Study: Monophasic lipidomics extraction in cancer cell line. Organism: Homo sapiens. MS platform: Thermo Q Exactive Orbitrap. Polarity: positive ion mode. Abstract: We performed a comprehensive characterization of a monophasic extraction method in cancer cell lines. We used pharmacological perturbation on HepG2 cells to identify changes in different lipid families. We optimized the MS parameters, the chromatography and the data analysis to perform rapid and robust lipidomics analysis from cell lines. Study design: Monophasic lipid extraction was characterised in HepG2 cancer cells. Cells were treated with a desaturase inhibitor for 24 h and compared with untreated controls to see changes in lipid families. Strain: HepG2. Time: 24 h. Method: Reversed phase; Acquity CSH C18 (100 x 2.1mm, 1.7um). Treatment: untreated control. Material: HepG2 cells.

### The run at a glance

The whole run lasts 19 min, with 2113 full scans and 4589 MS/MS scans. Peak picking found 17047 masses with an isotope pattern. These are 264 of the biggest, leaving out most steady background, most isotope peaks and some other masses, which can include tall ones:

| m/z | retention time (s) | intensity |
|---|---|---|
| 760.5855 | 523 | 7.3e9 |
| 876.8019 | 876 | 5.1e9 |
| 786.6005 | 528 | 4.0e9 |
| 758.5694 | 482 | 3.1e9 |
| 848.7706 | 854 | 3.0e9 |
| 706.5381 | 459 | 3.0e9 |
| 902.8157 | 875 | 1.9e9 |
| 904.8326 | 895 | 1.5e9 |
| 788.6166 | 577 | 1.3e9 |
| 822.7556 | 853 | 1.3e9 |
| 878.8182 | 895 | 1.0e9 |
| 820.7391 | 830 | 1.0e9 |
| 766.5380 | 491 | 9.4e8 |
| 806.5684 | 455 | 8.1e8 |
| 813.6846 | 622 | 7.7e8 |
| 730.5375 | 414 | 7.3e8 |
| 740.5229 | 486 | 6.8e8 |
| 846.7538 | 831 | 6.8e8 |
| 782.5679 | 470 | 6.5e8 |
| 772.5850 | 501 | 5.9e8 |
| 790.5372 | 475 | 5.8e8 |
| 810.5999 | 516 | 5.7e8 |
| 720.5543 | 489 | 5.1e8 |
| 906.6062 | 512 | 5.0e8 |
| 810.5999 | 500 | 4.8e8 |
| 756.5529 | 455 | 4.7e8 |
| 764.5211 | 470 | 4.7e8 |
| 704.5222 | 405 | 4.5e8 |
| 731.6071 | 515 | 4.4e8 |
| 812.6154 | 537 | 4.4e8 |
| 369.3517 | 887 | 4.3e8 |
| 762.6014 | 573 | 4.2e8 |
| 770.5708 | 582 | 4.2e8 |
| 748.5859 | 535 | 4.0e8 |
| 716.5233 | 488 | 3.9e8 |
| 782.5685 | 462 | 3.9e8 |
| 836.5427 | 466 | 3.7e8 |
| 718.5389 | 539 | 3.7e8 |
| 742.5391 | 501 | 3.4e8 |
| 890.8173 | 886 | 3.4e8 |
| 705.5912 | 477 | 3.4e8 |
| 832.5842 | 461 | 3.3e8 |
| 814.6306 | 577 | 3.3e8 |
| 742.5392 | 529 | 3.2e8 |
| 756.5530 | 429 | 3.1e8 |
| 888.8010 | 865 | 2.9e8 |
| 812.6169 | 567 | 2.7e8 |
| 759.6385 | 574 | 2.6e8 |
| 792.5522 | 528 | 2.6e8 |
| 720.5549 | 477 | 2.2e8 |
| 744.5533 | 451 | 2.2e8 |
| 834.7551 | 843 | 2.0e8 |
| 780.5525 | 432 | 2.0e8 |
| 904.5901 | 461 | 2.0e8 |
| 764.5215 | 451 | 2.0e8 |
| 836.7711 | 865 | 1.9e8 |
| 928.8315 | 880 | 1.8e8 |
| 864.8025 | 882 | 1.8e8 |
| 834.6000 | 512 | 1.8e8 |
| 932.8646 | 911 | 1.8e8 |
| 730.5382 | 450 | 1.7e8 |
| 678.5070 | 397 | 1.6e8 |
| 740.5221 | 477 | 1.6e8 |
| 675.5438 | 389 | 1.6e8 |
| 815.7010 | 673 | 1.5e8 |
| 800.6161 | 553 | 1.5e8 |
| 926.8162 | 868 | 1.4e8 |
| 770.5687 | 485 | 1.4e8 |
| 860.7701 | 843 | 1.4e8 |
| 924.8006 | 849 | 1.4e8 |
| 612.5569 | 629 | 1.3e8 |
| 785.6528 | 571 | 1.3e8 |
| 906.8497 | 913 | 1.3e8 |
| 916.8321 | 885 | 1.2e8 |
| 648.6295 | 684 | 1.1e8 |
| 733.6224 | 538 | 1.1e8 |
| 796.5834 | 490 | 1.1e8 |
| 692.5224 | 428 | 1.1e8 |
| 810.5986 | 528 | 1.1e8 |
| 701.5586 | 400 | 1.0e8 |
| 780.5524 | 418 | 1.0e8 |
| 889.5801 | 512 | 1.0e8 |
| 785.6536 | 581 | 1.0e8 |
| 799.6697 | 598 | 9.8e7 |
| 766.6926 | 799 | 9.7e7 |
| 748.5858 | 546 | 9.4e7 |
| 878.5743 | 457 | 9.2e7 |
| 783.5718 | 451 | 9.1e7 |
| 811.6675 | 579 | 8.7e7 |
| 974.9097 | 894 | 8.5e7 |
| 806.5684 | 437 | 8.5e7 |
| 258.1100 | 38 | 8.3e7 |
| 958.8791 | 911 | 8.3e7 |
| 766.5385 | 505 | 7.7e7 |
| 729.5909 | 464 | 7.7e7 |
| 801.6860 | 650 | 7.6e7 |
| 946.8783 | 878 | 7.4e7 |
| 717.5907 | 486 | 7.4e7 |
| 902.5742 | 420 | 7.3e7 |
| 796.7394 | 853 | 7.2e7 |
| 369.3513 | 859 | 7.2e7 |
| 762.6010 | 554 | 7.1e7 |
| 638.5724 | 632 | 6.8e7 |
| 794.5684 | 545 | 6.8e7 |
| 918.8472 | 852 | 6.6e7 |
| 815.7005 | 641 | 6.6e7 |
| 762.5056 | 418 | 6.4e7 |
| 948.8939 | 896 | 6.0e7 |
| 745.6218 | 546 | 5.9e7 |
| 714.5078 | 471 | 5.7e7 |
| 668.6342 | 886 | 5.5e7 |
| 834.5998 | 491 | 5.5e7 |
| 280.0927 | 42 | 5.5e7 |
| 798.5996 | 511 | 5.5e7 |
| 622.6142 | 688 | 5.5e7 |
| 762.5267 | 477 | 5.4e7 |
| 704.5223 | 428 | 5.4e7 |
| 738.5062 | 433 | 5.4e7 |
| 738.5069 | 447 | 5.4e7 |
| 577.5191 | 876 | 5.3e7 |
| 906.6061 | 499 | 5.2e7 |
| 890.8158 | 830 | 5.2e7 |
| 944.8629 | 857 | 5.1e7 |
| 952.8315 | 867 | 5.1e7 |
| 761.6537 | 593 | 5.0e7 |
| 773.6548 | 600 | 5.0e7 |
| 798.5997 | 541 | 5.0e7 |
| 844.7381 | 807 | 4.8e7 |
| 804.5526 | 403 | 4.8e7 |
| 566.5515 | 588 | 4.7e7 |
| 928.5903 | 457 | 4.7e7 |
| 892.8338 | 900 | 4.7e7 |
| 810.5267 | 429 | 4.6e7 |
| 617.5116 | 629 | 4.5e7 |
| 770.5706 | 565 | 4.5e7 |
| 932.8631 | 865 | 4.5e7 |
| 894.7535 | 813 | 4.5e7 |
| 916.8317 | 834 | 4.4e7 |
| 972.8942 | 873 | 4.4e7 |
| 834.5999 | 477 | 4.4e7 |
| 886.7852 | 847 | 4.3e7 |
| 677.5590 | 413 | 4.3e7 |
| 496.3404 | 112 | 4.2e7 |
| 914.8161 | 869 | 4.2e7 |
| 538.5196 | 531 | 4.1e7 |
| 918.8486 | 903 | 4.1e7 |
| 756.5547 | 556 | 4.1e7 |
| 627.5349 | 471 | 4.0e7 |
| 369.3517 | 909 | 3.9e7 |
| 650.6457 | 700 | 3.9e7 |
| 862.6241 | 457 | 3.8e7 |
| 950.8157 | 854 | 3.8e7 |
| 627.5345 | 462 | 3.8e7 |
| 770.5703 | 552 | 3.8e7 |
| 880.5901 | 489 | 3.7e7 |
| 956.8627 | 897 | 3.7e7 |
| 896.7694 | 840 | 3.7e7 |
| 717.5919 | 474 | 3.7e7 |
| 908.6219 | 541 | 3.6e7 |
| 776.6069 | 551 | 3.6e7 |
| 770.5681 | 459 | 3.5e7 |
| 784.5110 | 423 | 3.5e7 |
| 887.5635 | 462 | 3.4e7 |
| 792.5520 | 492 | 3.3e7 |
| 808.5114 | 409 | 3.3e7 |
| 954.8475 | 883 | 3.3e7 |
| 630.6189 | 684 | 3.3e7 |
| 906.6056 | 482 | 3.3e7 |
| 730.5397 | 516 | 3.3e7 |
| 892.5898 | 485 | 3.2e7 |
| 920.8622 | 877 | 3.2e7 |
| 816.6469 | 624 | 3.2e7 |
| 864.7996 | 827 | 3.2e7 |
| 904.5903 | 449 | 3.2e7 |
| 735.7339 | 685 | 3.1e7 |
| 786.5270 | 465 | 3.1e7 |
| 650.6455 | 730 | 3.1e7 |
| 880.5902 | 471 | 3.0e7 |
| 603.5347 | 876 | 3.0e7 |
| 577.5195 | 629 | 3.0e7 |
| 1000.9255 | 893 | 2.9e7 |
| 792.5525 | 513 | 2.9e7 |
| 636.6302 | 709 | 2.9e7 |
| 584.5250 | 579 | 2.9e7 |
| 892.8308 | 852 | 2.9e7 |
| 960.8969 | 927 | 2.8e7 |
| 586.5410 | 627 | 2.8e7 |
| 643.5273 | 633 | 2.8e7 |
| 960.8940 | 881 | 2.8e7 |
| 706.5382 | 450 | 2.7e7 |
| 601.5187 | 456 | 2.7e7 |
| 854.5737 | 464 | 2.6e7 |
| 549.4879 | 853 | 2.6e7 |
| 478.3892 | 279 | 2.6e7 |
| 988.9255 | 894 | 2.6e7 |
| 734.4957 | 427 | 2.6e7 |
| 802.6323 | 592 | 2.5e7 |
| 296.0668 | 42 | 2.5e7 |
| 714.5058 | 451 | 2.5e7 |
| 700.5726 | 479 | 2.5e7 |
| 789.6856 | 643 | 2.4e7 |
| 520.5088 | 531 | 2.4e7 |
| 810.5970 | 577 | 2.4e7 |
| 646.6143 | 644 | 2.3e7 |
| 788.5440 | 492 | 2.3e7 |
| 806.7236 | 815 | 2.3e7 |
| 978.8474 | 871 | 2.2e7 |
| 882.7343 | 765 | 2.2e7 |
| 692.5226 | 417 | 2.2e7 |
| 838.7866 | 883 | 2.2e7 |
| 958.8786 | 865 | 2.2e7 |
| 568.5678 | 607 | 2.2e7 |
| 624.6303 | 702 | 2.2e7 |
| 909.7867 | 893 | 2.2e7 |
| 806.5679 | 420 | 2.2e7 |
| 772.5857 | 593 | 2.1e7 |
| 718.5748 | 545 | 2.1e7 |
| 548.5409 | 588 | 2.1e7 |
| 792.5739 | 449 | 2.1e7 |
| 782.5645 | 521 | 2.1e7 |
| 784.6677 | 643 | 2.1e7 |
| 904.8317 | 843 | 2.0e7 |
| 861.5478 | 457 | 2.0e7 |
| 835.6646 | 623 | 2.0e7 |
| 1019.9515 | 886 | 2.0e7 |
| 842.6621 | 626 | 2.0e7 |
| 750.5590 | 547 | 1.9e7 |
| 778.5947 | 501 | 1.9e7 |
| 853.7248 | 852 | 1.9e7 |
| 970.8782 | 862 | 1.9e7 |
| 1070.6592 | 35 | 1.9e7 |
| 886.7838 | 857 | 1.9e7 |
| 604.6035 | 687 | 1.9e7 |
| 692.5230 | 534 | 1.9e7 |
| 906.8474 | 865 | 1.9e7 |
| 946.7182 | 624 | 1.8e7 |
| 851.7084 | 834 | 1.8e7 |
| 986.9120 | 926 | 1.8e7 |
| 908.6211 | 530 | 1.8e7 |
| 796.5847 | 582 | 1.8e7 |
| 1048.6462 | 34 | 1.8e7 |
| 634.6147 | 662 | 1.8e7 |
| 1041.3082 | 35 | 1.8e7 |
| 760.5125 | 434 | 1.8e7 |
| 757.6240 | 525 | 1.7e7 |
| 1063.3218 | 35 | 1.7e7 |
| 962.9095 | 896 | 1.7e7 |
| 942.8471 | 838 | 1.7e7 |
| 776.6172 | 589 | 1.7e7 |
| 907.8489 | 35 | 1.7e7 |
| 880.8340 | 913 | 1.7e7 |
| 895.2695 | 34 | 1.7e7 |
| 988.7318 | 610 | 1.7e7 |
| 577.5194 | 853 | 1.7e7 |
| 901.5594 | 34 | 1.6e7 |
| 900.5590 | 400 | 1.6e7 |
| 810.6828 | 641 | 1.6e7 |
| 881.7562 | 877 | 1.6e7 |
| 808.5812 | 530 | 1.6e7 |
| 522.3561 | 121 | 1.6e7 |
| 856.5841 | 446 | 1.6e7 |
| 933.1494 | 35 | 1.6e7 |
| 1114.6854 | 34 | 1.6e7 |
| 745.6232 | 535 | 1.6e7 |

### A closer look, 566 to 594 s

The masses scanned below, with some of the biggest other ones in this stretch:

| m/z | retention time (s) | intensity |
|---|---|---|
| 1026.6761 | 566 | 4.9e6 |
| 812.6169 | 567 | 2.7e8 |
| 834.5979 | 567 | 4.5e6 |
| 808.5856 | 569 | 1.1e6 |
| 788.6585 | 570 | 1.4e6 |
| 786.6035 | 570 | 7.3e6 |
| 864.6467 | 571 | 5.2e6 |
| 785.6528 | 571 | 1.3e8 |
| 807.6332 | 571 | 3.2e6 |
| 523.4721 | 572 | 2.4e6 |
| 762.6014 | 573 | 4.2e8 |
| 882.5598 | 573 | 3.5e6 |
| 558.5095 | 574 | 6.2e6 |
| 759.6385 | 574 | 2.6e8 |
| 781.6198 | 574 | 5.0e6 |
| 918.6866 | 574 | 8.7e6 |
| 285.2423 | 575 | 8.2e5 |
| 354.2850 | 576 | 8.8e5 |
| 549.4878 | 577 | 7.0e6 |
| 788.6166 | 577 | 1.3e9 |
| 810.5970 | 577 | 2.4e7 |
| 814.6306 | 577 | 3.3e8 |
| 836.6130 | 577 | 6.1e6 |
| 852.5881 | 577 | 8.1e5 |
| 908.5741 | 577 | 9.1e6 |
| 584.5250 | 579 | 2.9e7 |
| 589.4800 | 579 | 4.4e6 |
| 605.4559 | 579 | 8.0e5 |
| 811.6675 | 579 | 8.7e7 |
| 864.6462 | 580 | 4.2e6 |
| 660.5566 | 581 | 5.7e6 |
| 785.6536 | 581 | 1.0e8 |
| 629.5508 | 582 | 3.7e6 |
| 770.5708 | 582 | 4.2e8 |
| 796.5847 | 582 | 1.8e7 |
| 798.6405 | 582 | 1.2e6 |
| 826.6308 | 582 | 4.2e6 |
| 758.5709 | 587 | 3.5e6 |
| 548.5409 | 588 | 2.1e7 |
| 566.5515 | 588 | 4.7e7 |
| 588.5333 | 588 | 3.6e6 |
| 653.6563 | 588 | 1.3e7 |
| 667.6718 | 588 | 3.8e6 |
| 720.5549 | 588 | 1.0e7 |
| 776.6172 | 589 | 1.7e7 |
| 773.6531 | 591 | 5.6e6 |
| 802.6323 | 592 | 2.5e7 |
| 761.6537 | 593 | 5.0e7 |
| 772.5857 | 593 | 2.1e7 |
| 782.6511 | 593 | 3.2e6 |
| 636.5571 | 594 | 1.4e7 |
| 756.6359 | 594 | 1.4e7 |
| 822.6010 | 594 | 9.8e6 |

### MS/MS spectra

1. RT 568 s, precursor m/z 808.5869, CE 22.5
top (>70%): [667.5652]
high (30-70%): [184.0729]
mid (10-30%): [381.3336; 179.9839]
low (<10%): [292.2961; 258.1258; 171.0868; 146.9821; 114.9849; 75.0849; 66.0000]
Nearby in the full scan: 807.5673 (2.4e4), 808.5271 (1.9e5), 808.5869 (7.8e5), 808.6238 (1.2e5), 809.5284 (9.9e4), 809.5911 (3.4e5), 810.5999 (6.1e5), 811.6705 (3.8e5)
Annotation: Composition C44H84NNaO8P+; not identified further. Class: Glycerophospholipids. Another ion of the same compound would help confirm this.
Peak assignments: 146.9821 C2H5NaO4P+ | 292.2961 C18H39NNa+ | 381.3336 C22H46NaO3+

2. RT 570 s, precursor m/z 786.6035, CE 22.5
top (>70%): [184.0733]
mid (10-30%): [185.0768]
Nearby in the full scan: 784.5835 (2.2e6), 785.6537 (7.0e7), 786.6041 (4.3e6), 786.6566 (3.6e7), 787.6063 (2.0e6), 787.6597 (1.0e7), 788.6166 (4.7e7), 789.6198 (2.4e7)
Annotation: Composition C44H85NO8P+; not identified further. Class: Glycerophospholipids.
Peak assignments: 184.0733 C5H15NO4P+

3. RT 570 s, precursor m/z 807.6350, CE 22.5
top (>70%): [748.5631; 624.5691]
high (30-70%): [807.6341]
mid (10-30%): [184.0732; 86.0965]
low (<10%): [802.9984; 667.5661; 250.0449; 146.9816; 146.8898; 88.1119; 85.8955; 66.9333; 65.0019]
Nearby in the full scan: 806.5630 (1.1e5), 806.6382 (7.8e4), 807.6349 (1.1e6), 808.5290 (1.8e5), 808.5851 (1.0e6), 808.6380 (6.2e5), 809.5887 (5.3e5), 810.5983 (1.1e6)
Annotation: [M+Na]+ of SM 40:2;O2, C45H89N2O6P.
Peak assignments: 86.0965 C5H12N+ | 88.1119 C5H14N+ | 146.9816 C2H5NaO4P+ | 250.0449 C6H14NNaO6P+ | 748.5631 C42H80NNaO6P+ (loss of C3H9N) | 807.6341 C45H89N2NaO6P+ precursor

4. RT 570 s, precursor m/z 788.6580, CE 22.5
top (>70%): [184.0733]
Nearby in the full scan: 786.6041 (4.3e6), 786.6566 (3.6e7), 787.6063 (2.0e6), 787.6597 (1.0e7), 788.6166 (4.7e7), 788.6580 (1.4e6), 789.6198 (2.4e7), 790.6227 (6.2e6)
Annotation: Ion C45H91NO7P+, likely [M+H]+ of C45H90NO7P; structure open. Class: Glycerophospholipids.
Peak assignments: 184.0733 C5H15NO4P+

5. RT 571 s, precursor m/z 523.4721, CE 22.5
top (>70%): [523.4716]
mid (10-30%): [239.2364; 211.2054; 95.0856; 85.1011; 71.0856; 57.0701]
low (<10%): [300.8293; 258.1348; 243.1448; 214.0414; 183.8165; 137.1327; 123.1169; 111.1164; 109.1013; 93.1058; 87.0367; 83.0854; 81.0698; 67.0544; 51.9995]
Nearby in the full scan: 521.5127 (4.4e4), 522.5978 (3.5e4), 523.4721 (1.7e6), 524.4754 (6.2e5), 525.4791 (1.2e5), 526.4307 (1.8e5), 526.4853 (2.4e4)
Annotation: Ion C33H63O4+, likely [M+H-H2O]+ of C33H64O5; structure open. Class: Glycerolipids.
Peak assignments: 57.0701 C4H9+ | 67.0544 C5H7+ | 71.0856 C5H11+ | 81.0698 C6H9+ | 83.0854 C6H11+ | 85.1011 C6H13+ | 95.0856 C7H11+ | 109.1013 C8H13+ | 111.1164 C8H15+ | 123.1169 C9H15+ | 137.1327 C10H17+ | 211.2054 C14H27O+ | 239.2364 C16H31O+ | 523.4716 C33H63O4+ precursor

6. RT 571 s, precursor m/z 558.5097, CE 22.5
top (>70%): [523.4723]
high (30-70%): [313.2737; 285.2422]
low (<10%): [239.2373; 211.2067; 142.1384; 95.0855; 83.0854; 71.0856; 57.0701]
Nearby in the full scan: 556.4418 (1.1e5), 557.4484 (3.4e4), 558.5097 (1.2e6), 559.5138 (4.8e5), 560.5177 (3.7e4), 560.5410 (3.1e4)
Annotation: Appears at about the same time as scan 5, and the two masses fit one molecule, C33H64O5, as [M+H-H2O]+ there and [M+NH4]+ here. Fragments are those of a diacylglycerol. Mass fits DG 14:0_16:0, C33H64O5, as [M+NH4]+. The spectrum gives chain length, not branching or attachment site.
Peak assignments: 285.2422 C17H33O3+ | 313.2737 C19H37O3+ | 523.4723 C33H63O4+ (loss of H2O + NH3)

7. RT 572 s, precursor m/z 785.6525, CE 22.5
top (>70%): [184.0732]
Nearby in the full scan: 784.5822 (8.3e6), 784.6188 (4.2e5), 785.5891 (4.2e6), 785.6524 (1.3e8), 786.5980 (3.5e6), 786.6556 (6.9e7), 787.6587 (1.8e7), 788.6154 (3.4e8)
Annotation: Elutes with scan 3, and the two masses fit one molecule, C45H89N2O6P, as [M+Na]+ there and [M+H]+ here. Likely the lipid SM 40:2;O2 (C45H89N2O6P, [M+H]+).
Peak assignments: 184.0732 C5H15NO4P+

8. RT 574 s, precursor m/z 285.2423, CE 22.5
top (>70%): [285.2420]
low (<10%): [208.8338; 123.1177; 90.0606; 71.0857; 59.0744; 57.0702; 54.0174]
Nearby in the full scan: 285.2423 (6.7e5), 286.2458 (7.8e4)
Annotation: Comes out with scan 6, whose fragments include this mass, so it may be a piece broken off in the ion source. From this scan alone: Ion formula probably C17H33O3+.
Peak assignments: 57.0702 C4H9+ | 71.0857 C5H11+ | 123.1177 C9H15+ (loss of C8H18O3) | 285.2420 C17H33O3+ precursor

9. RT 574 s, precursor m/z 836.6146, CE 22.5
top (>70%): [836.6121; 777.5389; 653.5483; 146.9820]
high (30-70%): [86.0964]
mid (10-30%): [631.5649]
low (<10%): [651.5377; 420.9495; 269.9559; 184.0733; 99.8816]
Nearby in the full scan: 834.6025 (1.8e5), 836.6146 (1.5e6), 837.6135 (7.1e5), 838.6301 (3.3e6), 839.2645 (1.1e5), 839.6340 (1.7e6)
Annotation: Likely the lipid PC 38:2 (C46H88NO8P, [M+Na]+). Another ion of the same compound would help confirm this.
Peak assignments: 86.0964 C5H12N+ | 146.9820 C2H5NaO4P+ | 651.5377 C43H71O4+ | 777.5389 C43H79NaO8P+ (loss of C3H9N) | 836.6121 C46H88NNaO8P+ precursor

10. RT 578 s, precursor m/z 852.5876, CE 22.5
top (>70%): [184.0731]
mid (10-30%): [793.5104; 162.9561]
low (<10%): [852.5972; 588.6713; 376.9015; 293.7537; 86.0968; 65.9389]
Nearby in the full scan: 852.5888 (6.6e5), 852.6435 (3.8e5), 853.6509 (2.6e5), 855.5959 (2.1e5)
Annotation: Comes out with scan 9, and the two masses fit one molecule, C46H88NO8P, as [M+Na]+ there and [M+K]+ here. Going by this scan only: Precursor loses C3H9N to 793.5104. By mass alone: 86.0968 C5H12N+.

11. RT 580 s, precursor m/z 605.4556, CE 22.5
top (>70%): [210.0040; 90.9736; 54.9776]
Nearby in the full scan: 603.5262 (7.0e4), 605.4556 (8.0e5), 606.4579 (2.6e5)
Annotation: Composition C35H66KO5+; not identified further. Another ion of the same compound would help confirm this.

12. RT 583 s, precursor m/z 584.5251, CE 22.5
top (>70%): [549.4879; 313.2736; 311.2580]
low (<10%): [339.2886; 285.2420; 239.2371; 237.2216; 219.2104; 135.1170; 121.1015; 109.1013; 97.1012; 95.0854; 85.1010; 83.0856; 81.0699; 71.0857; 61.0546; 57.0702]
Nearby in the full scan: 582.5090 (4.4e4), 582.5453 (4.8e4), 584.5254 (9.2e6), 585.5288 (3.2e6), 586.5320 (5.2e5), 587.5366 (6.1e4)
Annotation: Elutes with scan 11, and together they fit one molecule, C35H66O5, as [M+K]+ there and [M+NH4]+ here. DG 16:0_16:1, C35H66O5, [M+NH4]+; diacylglycerol by its class-specific fragments.
Peak assignments: 95.0854 C7H11+ | 237.2216 C16H29O+ | 285.2420 C17H33O3+ | 311.2580 C19H35O3+ | 313.2736 C19H37O3+ | 339.2886 C21H39O3+ | 549.4879 C35H65O4+ (loss of H2O + NH3)

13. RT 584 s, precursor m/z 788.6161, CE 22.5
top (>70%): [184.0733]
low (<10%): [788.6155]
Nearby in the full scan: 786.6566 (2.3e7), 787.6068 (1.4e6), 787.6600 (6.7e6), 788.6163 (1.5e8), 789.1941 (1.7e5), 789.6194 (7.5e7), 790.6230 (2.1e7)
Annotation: [M+H]+ of PC 36:1, C44H86NO8P.
Peak assignments: 184.0733 C5H15NO4P+ | 788.6155 C44H87NO8P+ precursor

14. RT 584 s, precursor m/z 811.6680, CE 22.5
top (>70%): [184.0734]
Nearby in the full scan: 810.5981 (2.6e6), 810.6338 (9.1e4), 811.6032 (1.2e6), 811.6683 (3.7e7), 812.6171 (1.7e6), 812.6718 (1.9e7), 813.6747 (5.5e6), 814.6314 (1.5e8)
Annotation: Likely the lipid SM 42:3;O2 (C47H91N2O6P, [M+H]+).
Peak assignments: 184.0734 C5H15NO4P+

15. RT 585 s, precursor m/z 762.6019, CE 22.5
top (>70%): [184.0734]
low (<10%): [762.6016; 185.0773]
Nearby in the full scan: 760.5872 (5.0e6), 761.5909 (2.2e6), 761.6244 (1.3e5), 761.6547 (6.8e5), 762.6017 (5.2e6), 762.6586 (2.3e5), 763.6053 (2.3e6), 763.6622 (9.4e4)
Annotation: Ion C42H85NO8P+, likely [M+H]+ of C42H84NO8P; structure open. Class: Glycerophospholipids.
Peak assignments: 184.0734 C5H15NO4P+ | 762.6016 C42H85NO8P+ precursor

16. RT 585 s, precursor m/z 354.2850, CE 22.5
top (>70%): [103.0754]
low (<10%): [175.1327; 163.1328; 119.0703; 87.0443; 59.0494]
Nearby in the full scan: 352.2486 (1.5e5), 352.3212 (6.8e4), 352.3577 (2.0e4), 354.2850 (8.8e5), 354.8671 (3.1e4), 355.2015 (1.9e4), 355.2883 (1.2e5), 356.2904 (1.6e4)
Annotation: Ion C17H40NO6+, likely [M+NH4]+ of C17H36O6; structure open. Class: Organooxygen compounds.
Peak assignments: 59.0494 C3H7O+ | 103.0754 C5H11O2+ | 175.1327 C9H19O3+
Ranked candidates for C17H36O6 [M+NH4]+: CCCCOCCOCCOCOCCOCCOCCCC, p=0.24 | other, p=0.76

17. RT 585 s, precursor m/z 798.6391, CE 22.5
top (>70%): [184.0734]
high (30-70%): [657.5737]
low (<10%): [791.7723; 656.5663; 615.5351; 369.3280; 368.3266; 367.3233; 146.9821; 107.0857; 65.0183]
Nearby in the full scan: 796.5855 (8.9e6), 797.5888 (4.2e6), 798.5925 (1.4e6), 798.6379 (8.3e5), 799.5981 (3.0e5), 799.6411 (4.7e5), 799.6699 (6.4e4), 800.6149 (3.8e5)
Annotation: Ion C46H89NO7P+, likely [M+H]+ of C46H88NO7P; structure open. Class: Glycerophospholipids.
Peak assignments: 184.0734 C5H15NO4P+

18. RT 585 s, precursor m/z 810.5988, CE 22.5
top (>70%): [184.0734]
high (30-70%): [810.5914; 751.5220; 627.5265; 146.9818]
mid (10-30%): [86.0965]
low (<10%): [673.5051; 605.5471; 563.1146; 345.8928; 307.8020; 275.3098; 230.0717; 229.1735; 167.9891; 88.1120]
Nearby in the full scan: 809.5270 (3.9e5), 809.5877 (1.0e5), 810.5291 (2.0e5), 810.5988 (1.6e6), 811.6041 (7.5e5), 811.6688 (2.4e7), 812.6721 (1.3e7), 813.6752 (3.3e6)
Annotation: Appears at about the same time as scan 13, and together they fit one molecule, C44H86NO8P, as [M+H]+ there and [M+Na]+ here. So this ion is probably C44H86NNaO8P+.
Peak assignments: 86.0965 C5H12N+ | 88.1120 C5H14N+ | 146.9818 C2H5NaO4P+ | 751.5220 C41H77NaO8P+ (loss of C3H9N) | 810.5914 C44H86NNaO8P+ precursor

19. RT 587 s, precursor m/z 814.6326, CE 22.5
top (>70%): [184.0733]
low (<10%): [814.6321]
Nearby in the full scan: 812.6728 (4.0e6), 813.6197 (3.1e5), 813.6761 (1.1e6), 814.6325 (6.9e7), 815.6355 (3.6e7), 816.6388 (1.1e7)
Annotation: This mass peaks at the same time as that of scan 9, and the two masses fit one molecule, C46H88NO8P, as [M+Na]+ there and [M+H]+ here. The ion is then C46H89NO8P+.
Peak assignments: 184.0733 C5H15NO4P+ | 814.6321 C46H89NO8P+ precursor

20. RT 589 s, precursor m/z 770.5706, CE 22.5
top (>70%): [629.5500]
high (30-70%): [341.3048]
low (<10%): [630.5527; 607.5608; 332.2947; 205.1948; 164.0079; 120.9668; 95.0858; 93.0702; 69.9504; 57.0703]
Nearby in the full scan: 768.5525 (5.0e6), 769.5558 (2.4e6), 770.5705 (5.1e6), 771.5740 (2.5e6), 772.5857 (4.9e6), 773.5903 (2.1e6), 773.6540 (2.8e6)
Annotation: Lipid: PE 38:3 (C43H80NO8P, [M+H]+).
Peak assignments: 332.2947 C22H38NO+ | 341.3048 C21H41O3+ | 629.5500 C41H73O4+ (loss of C2H8NO4P)

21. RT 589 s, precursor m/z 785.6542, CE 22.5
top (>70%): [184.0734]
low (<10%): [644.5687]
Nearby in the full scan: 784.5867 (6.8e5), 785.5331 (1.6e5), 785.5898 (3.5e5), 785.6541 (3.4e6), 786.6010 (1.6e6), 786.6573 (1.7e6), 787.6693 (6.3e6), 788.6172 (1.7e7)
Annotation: [M+H]+ of SM 40:2;O2, C45H89N2O6P.
Peak assignments: 184.0734 C5H15NO4P+

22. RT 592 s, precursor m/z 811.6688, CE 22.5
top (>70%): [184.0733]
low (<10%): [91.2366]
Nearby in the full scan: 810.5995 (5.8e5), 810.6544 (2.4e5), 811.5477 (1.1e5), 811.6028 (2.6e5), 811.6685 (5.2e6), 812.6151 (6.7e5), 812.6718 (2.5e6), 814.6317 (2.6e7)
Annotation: Ion C47H92N2O6P+, likely [M+H]+ of C47H91N2O6P; structure open. Class: Sphingolipids.
Peak assignments: 184.0733 C5H15NO4P+

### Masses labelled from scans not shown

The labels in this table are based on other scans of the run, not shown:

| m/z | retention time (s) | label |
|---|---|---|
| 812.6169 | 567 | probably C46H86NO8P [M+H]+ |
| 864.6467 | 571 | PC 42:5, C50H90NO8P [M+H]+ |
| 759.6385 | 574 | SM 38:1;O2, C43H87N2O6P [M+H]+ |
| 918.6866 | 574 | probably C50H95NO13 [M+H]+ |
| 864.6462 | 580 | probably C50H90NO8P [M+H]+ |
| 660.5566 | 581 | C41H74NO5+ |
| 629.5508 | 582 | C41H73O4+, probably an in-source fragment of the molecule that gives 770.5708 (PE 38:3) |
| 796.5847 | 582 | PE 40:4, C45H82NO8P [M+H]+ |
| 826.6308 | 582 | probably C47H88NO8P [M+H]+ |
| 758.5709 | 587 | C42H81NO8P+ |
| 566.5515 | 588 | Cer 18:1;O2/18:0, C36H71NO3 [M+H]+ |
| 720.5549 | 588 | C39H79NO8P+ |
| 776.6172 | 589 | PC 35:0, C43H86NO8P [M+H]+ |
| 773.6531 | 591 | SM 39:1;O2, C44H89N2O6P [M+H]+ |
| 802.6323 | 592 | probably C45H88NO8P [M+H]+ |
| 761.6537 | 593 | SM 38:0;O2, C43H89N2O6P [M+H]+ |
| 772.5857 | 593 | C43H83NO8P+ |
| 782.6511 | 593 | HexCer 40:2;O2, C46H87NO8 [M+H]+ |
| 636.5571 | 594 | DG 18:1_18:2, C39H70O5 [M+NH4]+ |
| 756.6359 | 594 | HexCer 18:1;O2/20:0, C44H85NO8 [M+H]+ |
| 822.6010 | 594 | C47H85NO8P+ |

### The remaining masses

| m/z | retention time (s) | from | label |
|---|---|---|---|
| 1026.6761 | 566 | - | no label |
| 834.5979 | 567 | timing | probably [M+Na]+ of the molecule that gives 812.6169 (C46H86NO8P) |
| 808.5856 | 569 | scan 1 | probably C44H84NNaO8P+ |
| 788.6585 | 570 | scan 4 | probably C45H90NO7P [M+H]+ |
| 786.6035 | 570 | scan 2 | C44H85NO8P+ |
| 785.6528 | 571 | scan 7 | likely SM 40:2;O2, C45H89N2O6P [M+H]+ |
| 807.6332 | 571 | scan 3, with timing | probably [M+Na]+ of the molecule that gives 785.6528 (likely SM 40:2;O2) |
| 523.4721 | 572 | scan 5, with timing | probably [M+H-H2O]+ of the molecule that gives 558.5095 (DG 14:0_16:0) |
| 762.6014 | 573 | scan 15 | probably C42H84NO8P [M+H]+ |
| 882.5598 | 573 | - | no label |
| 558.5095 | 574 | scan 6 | DG 14:0_16:0, C33H64O5 [M+NH4]+ |
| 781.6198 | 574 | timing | probably [M+Na]+ of the molecule that gives 759.6385 (SM 38:1;O2) |
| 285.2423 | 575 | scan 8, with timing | C17H33O3+, probably an in-source fragment of the molecule that gives 558.5095 (DG 14:0_16:0) |
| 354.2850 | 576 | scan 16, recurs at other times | probably C17H36O6 [M+NH4]+ (perhaps background, or a peak's tail) |
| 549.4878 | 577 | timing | probably [M+H-H2O]+ of the molecule that gives 584.5250 (DG 16:0_16:1) |
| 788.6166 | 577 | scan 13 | PC 36:1, C44H86NO8P [M+H]+ |
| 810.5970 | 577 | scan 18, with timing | probably [M+Na]+ of the molecule that gives 788.6166 (PC 36:1) |
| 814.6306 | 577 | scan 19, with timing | probably [M+H]+ of the molecule that gives 836.6130 (likely PC 38:2) |
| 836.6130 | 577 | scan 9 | likely PC 38:2, C46H88NO8P [M+Na]+ |
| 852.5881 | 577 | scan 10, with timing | probably [M+K]+ of the molecule that gives 836.6130 (likely PC 38:2) |
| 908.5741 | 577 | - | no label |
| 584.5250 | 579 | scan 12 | DG 16:0_16:1, C35H66O5 [M+NH4]+ |
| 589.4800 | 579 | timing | probably [M+Na]+ of the molecule that gives 584.5250 (DG 16:0_16:1) |
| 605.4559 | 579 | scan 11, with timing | probably [M+K]+ of the molecule that gives 584.5250 (DG 16:0_16:1) |
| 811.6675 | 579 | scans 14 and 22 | likely SM 42:3;O2, C47H91N2O6P [M+H]+ |
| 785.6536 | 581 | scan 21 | SM 40:2;O2, C45H89N2O6P [M+H]+ |
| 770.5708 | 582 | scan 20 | PE 38:3, C43H80NO8P [M+H]+ |
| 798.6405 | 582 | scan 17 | probably C46H88NO7P [M+H]+ |
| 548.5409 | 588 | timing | probably [M+H-H2O]+ of the molecule that gives 566.5515 (Cer 18:1;O2/18:0) |
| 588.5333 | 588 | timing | probably [M+Na]+ of the molecule that gives 566.5515 (Cer 18:1;O2/18:0) |
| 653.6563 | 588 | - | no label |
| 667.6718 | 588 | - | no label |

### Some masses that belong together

- At 567 s, 2 masses probably come from one molecule, C46H86NO8P: 812.6169 [M+H]+ and 834.5979 [M+Na]+.
- At 571 s, 2 masses probably come from one molecule, likely SM 40:2;O2 (C45H89N2O6P): 785.6528 [M+H]+ and 807.6332 [M+Na]+.
- At 574 s, 3 masses probably come from one molecule, DG 14:0_16:0 (C33H64O5): 558.5095 [M+NH4]+, 523.4721 [M+H-H2O]+ and 285.2423 fragment.
- At 574 s, 2 masses probably come from one molecule, SM 38:1;O2 (C43H87N2O6P): 759.6385 [M+H]+ and 781.6198 [M+Na]+.
- At 577 s, 2 masses probably come from one molecule, PC 36:1 (C44H86NO8P): 788.6166 [M+H]+ and 810.5970 [M+Na]+.
- At 577 s, 3 masses probably come from one molecule, likely PC 38:2 (C46H88NO8P): 836.6130 [M+Na]+, 814.6306 [M+H]+ and 852.5881 [M+K]+.
- At 579 s, 4 masses probably come from one molecule, DG 16:0_16:1 (C35H66O5): 584.5250 [M+NH4]+, 589.4800 [M+Na]+, 605.4559 [M+K]+ and 549.4878 [M+H-H2O]+.
- At 582 s, 2 masses probably come from one molecule, PE 38:3 (C43H80NO8P): 770.5708 [M+H]+ and 629.5508 fragment.
- At 588 s, 3 masses probably come from one molecule, Cer 18:1;O2/18:0 (C36H71NO3): 566.5515 [M+H]+, 588.5333 [M+Na]+ and 548.5409 [M+H-H2O]+.